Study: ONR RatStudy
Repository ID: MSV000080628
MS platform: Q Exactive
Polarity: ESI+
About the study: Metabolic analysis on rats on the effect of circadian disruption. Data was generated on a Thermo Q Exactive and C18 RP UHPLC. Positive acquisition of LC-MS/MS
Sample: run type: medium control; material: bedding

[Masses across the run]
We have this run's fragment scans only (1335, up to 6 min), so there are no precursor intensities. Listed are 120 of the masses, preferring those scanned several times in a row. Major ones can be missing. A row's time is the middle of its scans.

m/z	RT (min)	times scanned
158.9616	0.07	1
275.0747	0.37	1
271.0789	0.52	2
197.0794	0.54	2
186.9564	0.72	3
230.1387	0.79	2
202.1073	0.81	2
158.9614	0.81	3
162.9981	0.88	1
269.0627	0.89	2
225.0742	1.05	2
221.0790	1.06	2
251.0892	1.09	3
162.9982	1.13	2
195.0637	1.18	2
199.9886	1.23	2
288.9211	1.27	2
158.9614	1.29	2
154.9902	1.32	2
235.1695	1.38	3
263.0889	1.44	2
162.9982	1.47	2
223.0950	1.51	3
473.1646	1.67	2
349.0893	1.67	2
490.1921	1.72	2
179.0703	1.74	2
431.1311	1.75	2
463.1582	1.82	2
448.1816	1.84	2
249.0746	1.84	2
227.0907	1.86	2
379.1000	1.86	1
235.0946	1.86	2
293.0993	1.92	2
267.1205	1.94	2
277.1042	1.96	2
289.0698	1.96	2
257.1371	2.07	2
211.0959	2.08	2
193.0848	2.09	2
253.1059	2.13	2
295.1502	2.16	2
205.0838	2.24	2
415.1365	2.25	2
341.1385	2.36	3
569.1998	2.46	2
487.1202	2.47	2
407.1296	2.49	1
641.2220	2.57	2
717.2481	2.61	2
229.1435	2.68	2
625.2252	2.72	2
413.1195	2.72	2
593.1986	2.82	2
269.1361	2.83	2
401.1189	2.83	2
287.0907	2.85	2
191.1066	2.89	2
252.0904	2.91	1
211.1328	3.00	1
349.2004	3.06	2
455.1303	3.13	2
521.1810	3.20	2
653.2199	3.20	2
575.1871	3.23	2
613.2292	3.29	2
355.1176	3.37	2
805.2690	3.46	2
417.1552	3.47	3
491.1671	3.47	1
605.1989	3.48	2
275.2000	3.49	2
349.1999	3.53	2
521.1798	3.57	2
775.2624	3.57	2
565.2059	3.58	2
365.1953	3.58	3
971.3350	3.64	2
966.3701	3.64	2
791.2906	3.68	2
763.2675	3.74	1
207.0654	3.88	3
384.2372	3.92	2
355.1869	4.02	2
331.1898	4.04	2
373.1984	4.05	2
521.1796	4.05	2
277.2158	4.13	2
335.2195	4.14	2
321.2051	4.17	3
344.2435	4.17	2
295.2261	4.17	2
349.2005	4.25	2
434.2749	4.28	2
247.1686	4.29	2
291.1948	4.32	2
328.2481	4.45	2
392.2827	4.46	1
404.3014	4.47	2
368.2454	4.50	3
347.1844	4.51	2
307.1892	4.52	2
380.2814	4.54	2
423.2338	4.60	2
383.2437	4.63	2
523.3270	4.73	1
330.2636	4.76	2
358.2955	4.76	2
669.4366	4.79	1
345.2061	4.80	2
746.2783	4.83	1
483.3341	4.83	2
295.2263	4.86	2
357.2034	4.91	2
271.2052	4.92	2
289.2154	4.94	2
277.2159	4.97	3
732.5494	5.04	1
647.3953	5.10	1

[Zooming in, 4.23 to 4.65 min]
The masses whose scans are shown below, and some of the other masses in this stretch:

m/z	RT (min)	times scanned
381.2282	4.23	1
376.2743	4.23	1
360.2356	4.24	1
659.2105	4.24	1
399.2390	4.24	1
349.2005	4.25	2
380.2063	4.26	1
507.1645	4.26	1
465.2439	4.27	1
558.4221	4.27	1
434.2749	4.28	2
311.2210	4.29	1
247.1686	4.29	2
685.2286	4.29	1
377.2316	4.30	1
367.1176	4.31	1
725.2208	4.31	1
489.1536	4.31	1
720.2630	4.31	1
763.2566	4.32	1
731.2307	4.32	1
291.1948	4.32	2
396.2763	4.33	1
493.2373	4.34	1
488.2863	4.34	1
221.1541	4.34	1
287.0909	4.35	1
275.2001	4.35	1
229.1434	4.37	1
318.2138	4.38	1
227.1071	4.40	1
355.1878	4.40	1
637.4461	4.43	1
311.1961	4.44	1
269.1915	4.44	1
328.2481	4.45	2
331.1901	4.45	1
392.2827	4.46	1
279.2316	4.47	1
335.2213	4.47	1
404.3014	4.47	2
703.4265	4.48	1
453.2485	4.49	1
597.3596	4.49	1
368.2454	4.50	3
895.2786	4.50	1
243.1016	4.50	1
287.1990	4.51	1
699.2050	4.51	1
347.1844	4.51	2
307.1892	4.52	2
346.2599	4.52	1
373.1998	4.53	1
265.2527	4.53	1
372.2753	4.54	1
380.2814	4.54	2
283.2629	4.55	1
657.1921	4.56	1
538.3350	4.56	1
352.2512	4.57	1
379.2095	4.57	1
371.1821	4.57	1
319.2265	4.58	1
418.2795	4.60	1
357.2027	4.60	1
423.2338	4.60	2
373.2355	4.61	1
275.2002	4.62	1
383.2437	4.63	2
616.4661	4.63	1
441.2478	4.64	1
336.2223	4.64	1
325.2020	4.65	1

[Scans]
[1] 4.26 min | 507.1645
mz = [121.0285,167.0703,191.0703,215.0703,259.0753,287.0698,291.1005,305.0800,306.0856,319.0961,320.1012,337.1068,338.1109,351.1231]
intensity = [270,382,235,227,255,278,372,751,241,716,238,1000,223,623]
Ion C28H27O9+, likely [M+H]+ of C28H26O9; structure open. (p = 0.87).
Structure candidates for C28H26O9 [M+H]+, most likely first:
COc1cc(C2Oc3c(OC)cc(C=CC=O)cc3C2COC(=O)c2ccc(O)cc2)cc(OC)c1O (in silico), p=0.21
not listed, p=0.79
Assigned peaks:
121.0285 C7H5O2+
167.0703 C9H11O3+
191.0703 C11H11O3+
215.0703 C13H11O3+
259.0753 C18H11O2+
287.0698 C19H11O3+
291.1005 C19H15O3+
305.0800 C19H13O4+
319.0961 C20H15O4+ (C8H12O5 lost)
337.1068 C20H17O5+ (C8H10O4 lost)
351.1231 C21H19O5+ (C7H8O4 lost)

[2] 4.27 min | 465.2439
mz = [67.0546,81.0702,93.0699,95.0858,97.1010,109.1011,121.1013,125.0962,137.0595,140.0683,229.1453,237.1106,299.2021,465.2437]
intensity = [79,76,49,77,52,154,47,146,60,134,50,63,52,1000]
Small ions: 121.1013 C9H13+, 109.1011 C8H13+, 97.1010 C7H13+, 95.0858 C7H11+, 93.0699 C7H9+, 81.0702 C6H9+, 67.0546 C5H7+.

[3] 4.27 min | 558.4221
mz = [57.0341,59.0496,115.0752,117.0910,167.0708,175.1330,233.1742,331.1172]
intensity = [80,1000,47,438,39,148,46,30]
C27H56O10, seen as [M+NH4]+; assigned to PPG (9), CC(O)COC(C)COC(C)COC(C)COC(C)COC(C)COC(C)COC(C)COC(C)CO. (p = 0.97). Class: Organooxygen compounds.
Structure candidates for C27H56O10 [M+NH4]+, most likely first:
PPG (9), CC(O)COC(C)COC(C)COC(C)COC(C)COC(C)COC(C)COC(C)COC(C)CO, p=0.97
not listed, p=0.03
Assigned peaks:
57.0341 C3H5O+
59.0496 C3H7O+
115.0752 C6H11O2+
117.0910 C6H13O2+
175.1330 C9H19O3+
233.1742 C12H25O4+

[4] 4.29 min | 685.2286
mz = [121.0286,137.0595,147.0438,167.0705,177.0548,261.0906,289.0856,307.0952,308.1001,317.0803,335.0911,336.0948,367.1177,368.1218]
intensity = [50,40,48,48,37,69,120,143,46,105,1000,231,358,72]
Formula candidates: C26H41N2O19+, score 0.10.

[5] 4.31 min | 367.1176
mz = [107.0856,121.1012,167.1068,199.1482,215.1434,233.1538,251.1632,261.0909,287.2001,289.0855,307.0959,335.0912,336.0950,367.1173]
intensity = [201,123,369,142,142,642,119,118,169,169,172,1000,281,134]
Ion C21H19O6+, likely [M+H]+ of C21H18O6; structure open.

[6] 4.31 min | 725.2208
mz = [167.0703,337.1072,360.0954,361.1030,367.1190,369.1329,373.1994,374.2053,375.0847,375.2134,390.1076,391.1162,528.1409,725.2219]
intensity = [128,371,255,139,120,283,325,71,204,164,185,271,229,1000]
Formula candidates: C40H37O13+, score 0.34.

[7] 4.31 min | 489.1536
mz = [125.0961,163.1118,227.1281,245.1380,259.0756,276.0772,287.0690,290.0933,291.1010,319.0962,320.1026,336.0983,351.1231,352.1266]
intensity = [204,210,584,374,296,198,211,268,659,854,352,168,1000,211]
Ion C28H25O8+, likely [M+H]+ of C28H24O8; structure open. (p = 0.78).
Assigned peaks:
125.0961 C8H13O+
163.1118 C11H15O+
259.0756 C18H11O2+
276.0772 C18H12O3+•
287.0690 C19H11O3+
290.0933 C19H14O3+•
291.1010 C19H15O3+ (C9H10O5 lost)
319.0962 C20H15O4+ (C8H10O4 lost)
320.1026 C20H16O4+•
336.0983 C20H16O5+•
351.1231 C21H19O5+ (C7H6O3 lost)

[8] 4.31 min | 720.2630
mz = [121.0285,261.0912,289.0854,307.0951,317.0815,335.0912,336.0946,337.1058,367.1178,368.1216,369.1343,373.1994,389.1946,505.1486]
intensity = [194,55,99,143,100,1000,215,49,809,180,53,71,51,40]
Formula candidates: C38H42NO13+, score 0.17.

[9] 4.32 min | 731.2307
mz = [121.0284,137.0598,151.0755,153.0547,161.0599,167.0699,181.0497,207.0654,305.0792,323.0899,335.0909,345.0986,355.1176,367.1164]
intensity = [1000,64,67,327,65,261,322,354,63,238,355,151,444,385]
Formula candidates: C39H39O14+, score 0.18.

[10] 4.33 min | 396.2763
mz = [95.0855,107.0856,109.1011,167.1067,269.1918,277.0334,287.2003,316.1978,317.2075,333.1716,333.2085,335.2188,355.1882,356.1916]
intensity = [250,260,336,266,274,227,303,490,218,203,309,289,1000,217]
Small ions: 109.1011 C8H13+, 107.0856 C8H11+, 95.0855 C7H11+.

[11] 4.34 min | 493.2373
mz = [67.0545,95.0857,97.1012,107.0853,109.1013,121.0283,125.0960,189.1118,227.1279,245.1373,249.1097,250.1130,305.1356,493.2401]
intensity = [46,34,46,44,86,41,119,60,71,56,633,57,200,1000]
Ion C24H38NaO9+, likely [M+Na]+ of C24H38O9; structure open. (p = 0.82).
Assigned peaks:
67.0545 C5H7+
95.0857 C7H11+
97.1012 C7H13+
107.0853 C8H11+
109.1013 C8H13+
121.0283 C7H5O2+
125.0960 C8H13O+
189.1118 C9H17O4+
227.1279 C12H19O4+
249.1097 C12H18NaO4+
305.1356 C15H22NaO5+ (C9H16O4 lost)
493.2401 C24H38NaO9+ (precursor)

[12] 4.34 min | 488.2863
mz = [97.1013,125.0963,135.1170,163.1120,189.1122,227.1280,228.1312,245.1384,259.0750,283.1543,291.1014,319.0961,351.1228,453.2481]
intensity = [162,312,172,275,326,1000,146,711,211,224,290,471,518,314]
Ion C24H42NO9+, likely [M+NH4]+ of C24H38O9; structure open. This ion alone may not settle the call. (p = 0.76).
Assigned peaks:
97.1013 C7H13+
125.0963 C8H13O+
135.1170 C10H15+
163.1120 C11H15O+
189.1122 C9H17O4+
227.1280 C12H19O4+
245.1384 C12H21O5+
259.0750 C18H11O2+
283.1543 C15H23O5+
453.2481 C24H37O8+ (H2O + NH3 lost)

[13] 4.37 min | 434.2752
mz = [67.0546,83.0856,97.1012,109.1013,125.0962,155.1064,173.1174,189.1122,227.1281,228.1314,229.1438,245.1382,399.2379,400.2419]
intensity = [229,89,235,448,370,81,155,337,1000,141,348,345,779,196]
Ion C21H40NO8+, likely [M+NH4]+ of C21H36O8; structure open. (p = 0.98).
Assigned peaks:
67.0546 C5H7+
83.0856 C6H11+
97.1012 C7H13+
109.1013 C8H13+
125.0962 C8H13O+
155.1064 C9H15O2+
173.1174 C9H17O3+
189.1122 C9H17O4+
227.1281 C12H19O4+
229.1438 C12H21O4+
245.1382 C12H21O5+ (C9H19NO3 lost)
399.2379 C21H35O7+ (H2O + NH3 lost)

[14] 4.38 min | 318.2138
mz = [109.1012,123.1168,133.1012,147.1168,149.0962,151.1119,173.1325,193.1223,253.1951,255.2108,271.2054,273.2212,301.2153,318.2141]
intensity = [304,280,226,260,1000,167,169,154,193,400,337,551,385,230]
Small ions: 147.1168 C11H15+, 133.1012 C10H13+, 123.1168 C9H15+, 109.1012 C8H13+.

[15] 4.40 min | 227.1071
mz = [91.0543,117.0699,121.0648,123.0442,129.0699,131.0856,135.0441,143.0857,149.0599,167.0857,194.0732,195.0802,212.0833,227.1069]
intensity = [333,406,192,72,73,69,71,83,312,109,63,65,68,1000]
Tentatively Pinosylvin methyl ether, COc1cc(O)cc(C=Cc2ccccc2)c1 (C15H14O2, [M+H]+). (p = 0.65).
Structure candidates for C15H14O2 [M+H]+, most likely first:
Pinosylvin methyl ether, COc1cc(O)cc(C=Cc2ccccc2)c1, p=0.65
C=C1C(OC)=CC(=O)C1C=Cc1ccccc1, p=0.04
5-methoxy-2-[(E)-2-phenylethenyl]phenol, COc1ccc(C=Cc2ccccc2)c(O)c1, p=0.03
not listed, p=0.28
Assigned peaks:
91.0543 C7H7+ (C8H8O2 lost)
117.0699 C9H9+ (C6H6O2 lost)
121.0648 C8H9O+ (C7H6O lost)
123.0442 C7H7O2+ (C8H8 lost)
129.0699 C10H9+ (C5H6O2 lost)
131.0856 C10H11+ (C5H4O2 lost)
135.0441 C8H7O2+ (C7H8 lost)
143.0857 C11H11+ (C4H4O2 lost)
149.0599 C9H9O2+ (C6H6 lost)
167.0857 C13H11+ (C2H4O2 lost)
194.0732 C14H10O+•
195.0802 C14H11O+ (CH4O lost)
212.0833 C14H12O2+•
227.1069 C15H15O2+ (precursor)

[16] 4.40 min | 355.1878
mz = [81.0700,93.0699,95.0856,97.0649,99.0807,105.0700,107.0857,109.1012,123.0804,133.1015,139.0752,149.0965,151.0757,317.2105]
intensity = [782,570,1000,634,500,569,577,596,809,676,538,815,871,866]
Best ion formula, uncertain: C20H28NaO4+. (p = 0.70).
Assigned peaks:
81.0700 C6H9+
93.0699 C7H9+
95.0856 C7H11+
97.0649 C6H9O+
99.0807 C6H11O+
105.0700 C8H9+
107.0857 C8H11+
109.1012 C8H13+
123.0804 C8H11O+
133.1015 C10H13+
139.0752 C8H11O2+
149.0965 C10H13O+
151.0757 C9H11O2+

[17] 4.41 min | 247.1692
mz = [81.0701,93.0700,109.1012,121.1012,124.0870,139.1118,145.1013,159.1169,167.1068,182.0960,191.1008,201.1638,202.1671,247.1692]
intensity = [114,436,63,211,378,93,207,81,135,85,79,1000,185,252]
Ion C16H23O2+, likely [M+H]+ of C16H22O2; structure open. (p = 0.85).
Assigned peaks:
81.0701 C6H9+ (C10H14O2 lost)
93.0700 C7H9+ (C9H14O2 lost)
109.1012 C8H13+ (C8H10O2 lost)
121.1012 C9H13+ (C7H10O2 lost)
139.1118 C9H15O+ (C7H8O lost)
145.1013 C11H13+ (C5H10O2 lost)
159.1169 C12H15+ (C4H8O2 lost)
167.1068 C10H15O2+ (C6H8 lost)
201.1638 C15H21+ (CH2O2 lost)
247.1692 C16H23O2+ (precursor)

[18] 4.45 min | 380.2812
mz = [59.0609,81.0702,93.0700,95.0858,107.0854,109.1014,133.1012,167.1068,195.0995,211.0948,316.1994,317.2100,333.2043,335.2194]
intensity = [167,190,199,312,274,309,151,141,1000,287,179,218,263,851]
Small ions: 133.1012 C10H13+, 109.1014 C8H13+, 107.0854 C8H11+, 95.0858 C7H11+, 93.0700 C7H9+, 81.0702 C6H9+, 59.0609 C2H7N2+.

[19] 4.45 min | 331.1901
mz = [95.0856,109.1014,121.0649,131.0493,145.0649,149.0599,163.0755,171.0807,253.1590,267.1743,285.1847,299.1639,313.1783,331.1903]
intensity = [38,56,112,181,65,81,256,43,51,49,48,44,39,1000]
[M+H]+ of C20H26O4; a weak lead is 15-Hydroxy-7-oxodehydroabietic acid, CC(C)(O)c1ccc2c(c1)C(=O)CC1C(C)(C(=O)O)CCCC21C or something close to it. (p = 0.54).
Structure candidates for C20H26O4 [M+H]+, most likely first:
15-Hydroxy-7-oxodehydroabietic acid, CC(C)(O)c1ccc2c(c1)C(=O)CC1C(C)(C(=O)O)CCCC21C, p=0.08
CC1(C(=O)O)CCCC2(C)C1CCC1(C)c3cocc3C(=O)CC12, p=0.07
not listed, p=0.85
Assigned peaks:
95.0856 C7H11+
109.1014 C8H13+
121.0649 C8H9O+
131.0493 C9H7O+
145.0649 C10H9O+ (C10H18O3 lost)
149.0599 C9H9O2+ (C11H18O2 lost)
163.0755 C10H11O2+ (C10H16O2 lost)
171.0807 C12H11O+ (C8H16O3 lost)
253.1590 C18H21O+ (C2H6O3 lost)
267.1743 C19H23O+ (CH2O2 + H2O lost)
285.1847 C19H25O2+ (CH2O2 lost)
299.1639 C19H23O3+ (CH4O lost)
313.1783 C20H25O3+ (H2O lost)
331.1903 C20H27O4+ (precursor)

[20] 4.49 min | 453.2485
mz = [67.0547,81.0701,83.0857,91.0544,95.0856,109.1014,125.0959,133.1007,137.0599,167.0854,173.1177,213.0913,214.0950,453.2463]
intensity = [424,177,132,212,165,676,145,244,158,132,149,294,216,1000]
Formula candidates: C24H37O8+, score 0.68; C25H33N4O4+, score 0.14. If C24H37O8+: peaks explained: 213.0913 C14H13O2+, 173.1177 C9H17O3+, 167.0854 C13H11+, 137.0599 C8H9O2+, 133.1007 C10H13+, 125.0959 C8H13O+, 109.1014 C8H13+, 95.0856 C7H11+, 91.0544 C7H7+, 83.0857 C6H11+, 81.0701 C6H9+, 67.0547 C5H7+.

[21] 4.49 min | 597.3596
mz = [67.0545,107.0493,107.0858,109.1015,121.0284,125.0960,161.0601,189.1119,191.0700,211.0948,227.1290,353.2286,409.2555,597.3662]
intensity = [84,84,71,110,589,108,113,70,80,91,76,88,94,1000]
Small ions: 109.1015 C8H13+, 107.0858 C8H11+, 107.0493 C7H7O+, 67.0545 C5H7+.

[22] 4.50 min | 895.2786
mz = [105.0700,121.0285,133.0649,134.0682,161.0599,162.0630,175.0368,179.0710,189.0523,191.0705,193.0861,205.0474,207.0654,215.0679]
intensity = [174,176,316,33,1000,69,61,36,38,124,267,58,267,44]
Ion C46H48NaO17+, likely [M+Na]+ of C46H48O17; structure open. (p = 0.86).
Assigned peaks:
105.0700 C8H9+
121.0285 C7H5O2+
133.0649 C9H9O+
161.0599 C10H9O2+
175.0368 C8H8NaO3+
191.0705 C11H11O3+
193.0861 C11H13O3+
205.0474 C9H10NaO4+
207.0654 C11H11O4+
215.0679 C11H12NaO3+

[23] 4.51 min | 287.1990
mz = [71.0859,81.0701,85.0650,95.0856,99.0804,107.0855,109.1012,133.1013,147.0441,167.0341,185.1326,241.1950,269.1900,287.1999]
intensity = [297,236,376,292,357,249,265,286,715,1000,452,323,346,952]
Losses from the precursor: H2O to 269.1900, CH2O2 to 241.1950. Small ions: 133.1013 C10H13+, 109.1012 C8H13+, 107.0855 C8H11+, 95.0856 C7H11+, 85.0650 C5H9O+, 81.0701 C6H9+, 71.0859 C5H11+.

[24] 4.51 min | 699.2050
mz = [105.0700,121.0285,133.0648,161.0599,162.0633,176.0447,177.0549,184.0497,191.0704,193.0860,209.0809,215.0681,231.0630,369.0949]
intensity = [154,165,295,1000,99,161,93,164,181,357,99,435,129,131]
[M+Na]+ of C36H36O13; a weak lead is COc1cc(C(O)C(COC(=O)c2ccc(O)cc2)Oc2c(OC)cc(C=CCOC(=O)c3ccc(O)cc3)cc2OC)cc(OC)c1O or something close to it. (p = 0.51). Class: Furanoid lignans.
Structure candidates for C36H36O13 [M+Na]+, most likely first:
COc1cc(C(O)C(COC(=O)c2ccc(O)cc2)Oc2c(OC)cc(C=CCOC(=O)c3ccc(O)cc3)cc2OC)cc(OC)c1O, p=0.25
Quiquelignan f, COc1ccc(C(O)C(COC(=O)c2ccc(O)cc2)Oc2c(OC)cc(C=CCOC(=O)c3ccc(O)cc3)cc2OC)c(OC)c1O, p=0.10
not listed, p=0.65
Assigned peaks:
105.0700 C8H9+
121.0285 C7H5O2+
133.0648 C9H9O+
161.0599 C10H9O2+
176.0447 C8H9NaO3+•
177.0549 C10H9O3+
184.0497 C10H9NaO2+•
191.0704 C11H11O3+
193.0860 C11H13O3+
209.0809 C11H13O4+
215.0681 C11H12NaO3+
231.0630 C11H12NaO4+

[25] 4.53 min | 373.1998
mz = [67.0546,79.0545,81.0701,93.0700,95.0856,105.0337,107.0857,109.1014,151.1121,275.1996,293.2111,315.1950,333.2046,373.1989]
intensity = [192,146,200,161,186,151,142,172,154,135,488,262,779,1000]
Best ion formula, uncertain: C20H30NaO5+. This ion alone may not settle the call. (p = 0.72).
Assigned peaks:
67.0546 C5H7+
79.0545 C6H7+
81.0701 C6H9+
93.0700 C7H9+
95.0856 C7H11+
105.0337 C7H5O+
107.0857 C8H11+
109.1014 C8H13+
151.1121 C10H15O+
293.2111 C18H29O3+ (C2HNaO2 lost)
373.1989 C20H30NaO5+ (precursor)

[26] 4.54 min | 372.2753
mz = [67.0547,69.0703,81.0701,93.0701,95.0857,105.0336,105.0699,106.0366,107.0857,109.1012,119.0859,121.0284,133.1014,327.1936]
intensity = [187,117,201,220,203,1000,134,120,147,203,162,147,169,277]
Best ion formula, uncertain: C20H38NO5+. (p = 0.53).
Assigned peaks:
67.0547 C5H7+
69.0703 C5H9+
81.0701 C6H9+
93.0701 C7H9+
95.0857 C7H11+
105.0336 C7H5O+
105.0699 C8H9+
107.0857 C8H11+
109.1012 C8H13+
119.0859 C9H11+
121.0284 C7H5O2+
133.1014 C10H13+

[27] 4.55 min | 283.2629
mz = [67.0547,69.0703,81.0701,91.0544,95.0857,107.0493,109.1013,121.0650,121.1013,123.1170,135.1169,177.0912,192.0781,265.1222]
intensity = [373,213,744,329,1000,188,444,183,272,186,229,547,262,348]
Ion C18H35O2+, likely [M+H]+ of C18H34O2; structure open. (p = 0.76).
Assigned peaks:
67.0547 C5H7+
69.0703 C5H9+
81.0701 C6H9+
91.0544 C7H7+
95.0857 C7H11+ (C11H24O2 lost)
109.1013 C8H13+ (C10H22O2 lost)
121.1013 C9H13+
123.1170 C9H15+ (C9H20O2 lost)
135.1169 C10H15+

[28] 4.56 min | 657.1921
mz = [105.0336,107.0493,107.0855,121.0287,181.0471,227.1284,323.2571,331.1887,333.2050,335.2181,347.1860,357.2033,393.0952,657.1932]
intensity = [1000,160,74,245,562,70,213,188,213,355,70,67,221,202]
Small ions: 107.0855 C8H11+. Formula candidates: C27H39NaO15P+, score 0.08.

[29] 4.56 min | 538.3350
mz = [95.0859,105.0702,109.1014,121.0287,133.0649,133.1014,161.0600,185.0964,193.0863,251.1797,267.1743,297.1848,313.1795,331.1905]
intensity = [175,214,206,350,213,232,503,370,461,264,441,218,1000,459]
Small ions: 133.1014 C10H13+, 109.1014 C8H13+, 105.0702 C8H9+, 95.0859 C7H11+.

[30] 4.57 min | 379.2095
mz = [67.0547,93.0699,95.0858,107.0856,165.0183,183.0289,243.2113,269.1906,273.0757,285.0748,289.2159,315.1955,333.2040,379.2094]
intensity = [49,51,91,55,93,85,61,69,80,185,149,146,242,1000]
Losses from the precursor: CH2O2 to 333.2040. Small ions: 107.0856 C8H11+, 95.0858 C7H11+, 93.0699 C7H9+, 67.0547 C5H7+.

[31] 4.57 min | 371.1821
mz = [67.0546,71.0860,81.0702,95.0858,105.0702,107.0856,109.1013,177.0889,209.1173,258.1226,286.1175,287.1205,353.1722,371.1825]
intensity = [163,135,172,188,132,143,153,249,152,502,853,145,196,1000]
Best ion formula, uncertain: C20H28NaO5+. This spectrum alone may not be enough to confirm it. (p = 0.57).
Assigned peaks:
67.0546 C5H7+
71.0860 C5H11+
81.0702 C6H9+
95.0858 C7H11+
105.0702 C8H9+
107.0856 C8H11+
109.1013 C8H13+
177.0889 C9H14NaO2+ (C11H14O3 lost)
209.1173 C12H17O3+ (C8H11NaO2 lost)
258.1226 C14H19NaO3+•
286.1175 C15H19NaO4+•
353.1722 C20H26NaO4+ (H2O lost)
371.1825 C20H28NaO5+ (precursor)

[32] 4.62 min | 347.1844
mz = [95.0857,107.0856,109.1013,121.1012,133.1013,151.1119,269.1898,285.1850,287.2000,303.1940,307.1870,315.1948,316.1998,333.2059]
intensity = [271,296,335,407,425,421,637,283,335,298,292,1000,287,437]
Best ion formula, uncertain: C20H27O5+. This ion alone may not settle the call. (p = 0.87).
Assigned peaks:
95.0857 C7H11+
107.0856 C8H11+
109.1013 C8H13+
121.1012 C9H13+
133.1013 C10H13+
151.1119 C10H15O+ (C10H12O4 lost)
269.1898 C19H25O+ (CH2O4 lost)
285.1850 C19H25O2+ (CH2O3 lost)
303.1940 C19H27O3+ (CO2 lost)

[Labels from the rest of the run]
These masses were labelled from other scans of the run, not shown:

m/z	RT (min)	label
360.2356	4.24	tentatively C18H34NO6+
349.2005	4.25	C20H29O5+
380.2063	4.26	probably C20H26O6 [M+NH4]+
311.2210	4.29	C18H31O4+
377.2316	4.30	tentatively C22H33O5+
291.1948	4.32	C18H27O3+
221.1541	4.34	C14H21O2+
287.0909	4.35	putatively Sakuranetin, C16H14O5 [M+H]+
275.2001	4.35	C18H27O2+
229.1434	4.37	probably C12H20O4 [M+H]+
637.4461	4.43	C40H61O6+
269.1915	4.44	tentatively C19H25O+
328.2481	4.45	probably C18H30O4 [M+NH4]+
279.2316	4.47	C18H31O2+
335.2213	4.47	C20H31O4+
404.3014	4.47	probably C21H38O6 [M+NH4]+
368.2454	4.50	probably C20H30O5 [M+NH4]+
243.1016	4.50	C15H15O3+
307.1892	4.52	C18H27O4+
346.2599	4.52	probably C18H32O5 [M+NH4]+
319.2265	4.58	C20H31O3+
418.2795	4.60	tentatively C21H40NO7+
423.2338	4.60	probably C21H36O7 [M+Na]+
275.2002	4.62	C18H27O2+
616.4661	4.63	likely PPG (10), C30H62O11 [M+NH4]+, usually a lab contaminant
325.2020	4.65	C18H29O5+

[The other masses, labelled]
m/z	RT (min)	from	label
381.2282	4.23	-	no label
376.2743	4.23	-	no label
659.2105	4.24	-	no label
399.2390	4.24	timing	probably [M+H-H2O]+ of the molecule that gives 434.2749 (C21H36O8)
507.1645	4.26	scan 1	probably C28H26O9 [M+H]+
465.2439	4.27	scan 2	no label
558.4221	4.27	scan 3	PPG (9), C27H56O10 [M+NH4]+, usually a lab contaminant
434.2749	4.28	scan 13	probably C21H36O8 [M+NH4]+
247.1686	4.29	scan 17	probably C16H22O2 [M+H]+
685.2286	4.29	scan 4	no label
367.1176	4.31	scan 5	probably C21H18O6 [M+H]+
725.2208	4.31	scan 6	no label
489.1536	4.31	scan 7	probably C28H24O8 [M+H]+
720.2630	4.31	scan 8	no label
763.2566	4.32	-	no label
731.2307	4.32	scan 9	no label
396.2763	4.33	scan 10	no label
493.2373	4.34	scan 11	probably C24H38O9 [M+Na]+
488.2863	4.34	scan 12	probably C24H38O9 [M+NH4]+
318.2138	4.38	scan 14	no label
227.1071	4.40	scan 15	tentatively Pinosylvin methyl ether, C15H14O2 [M+H]+
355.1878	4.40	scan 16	tentatively C20H28NaO4+
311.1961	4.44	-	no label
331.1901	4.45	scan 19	tentatively 15-Hydroxy-7-oxodehydroabietic acid or an isomer, C20H26O4 [M+H]+
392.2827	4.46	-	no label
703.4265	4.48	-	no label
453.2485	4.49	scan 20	no label
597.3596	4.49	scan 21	no label
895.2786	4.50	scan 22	probably C46H48O17 [M+Na]+
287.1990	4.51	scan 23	no label
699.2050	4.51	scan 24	tentatively COc1cc(C(O)C(COC(=O)c2ccc(O)cc2)Oc2c(OC)cc(C=CCOC(=O)c3ccc(O)cc3)cc2OC)cc(OC)c1O or an isomer, C36H36O13 [M+Na]+
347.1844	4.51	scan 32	tentatively C20H27O5+
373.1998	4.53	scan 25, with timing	tentatively C20H30NaO5+, though it may just be [M+2Na-H]+ of the molecule that gives 346.2599 (C18H32O5)
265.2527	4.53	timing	probably [M+H-H2O]+ of the molecule that gives 283.2629 (C18H34O2)
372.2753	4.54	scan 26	tentatively C20H38NO5+
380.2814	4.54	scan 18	no label
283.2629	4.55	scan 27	probably C18H34O2 [M+H]+
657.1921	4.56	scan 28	no label
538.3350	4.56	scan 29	no label
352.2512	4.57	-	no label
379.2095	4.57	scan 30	no label
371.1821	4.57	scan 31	tentatively C20H28NaO5+
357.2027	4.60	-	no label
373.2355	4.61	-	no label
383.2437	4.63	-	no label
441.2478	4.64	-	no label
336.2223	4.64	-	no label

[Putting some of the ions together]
- At 4.28 min, 2 masses probably come from one molecule, C21H36O8: 434.2749 [M+NH4]+ and 399.2390 [M+H-H2O]+.
- At 4.55 min, 2 masses probably come from one molecule, C18H34O2: 283.2629 [M+H]+ and 265.2527 [M+H-H2O]+.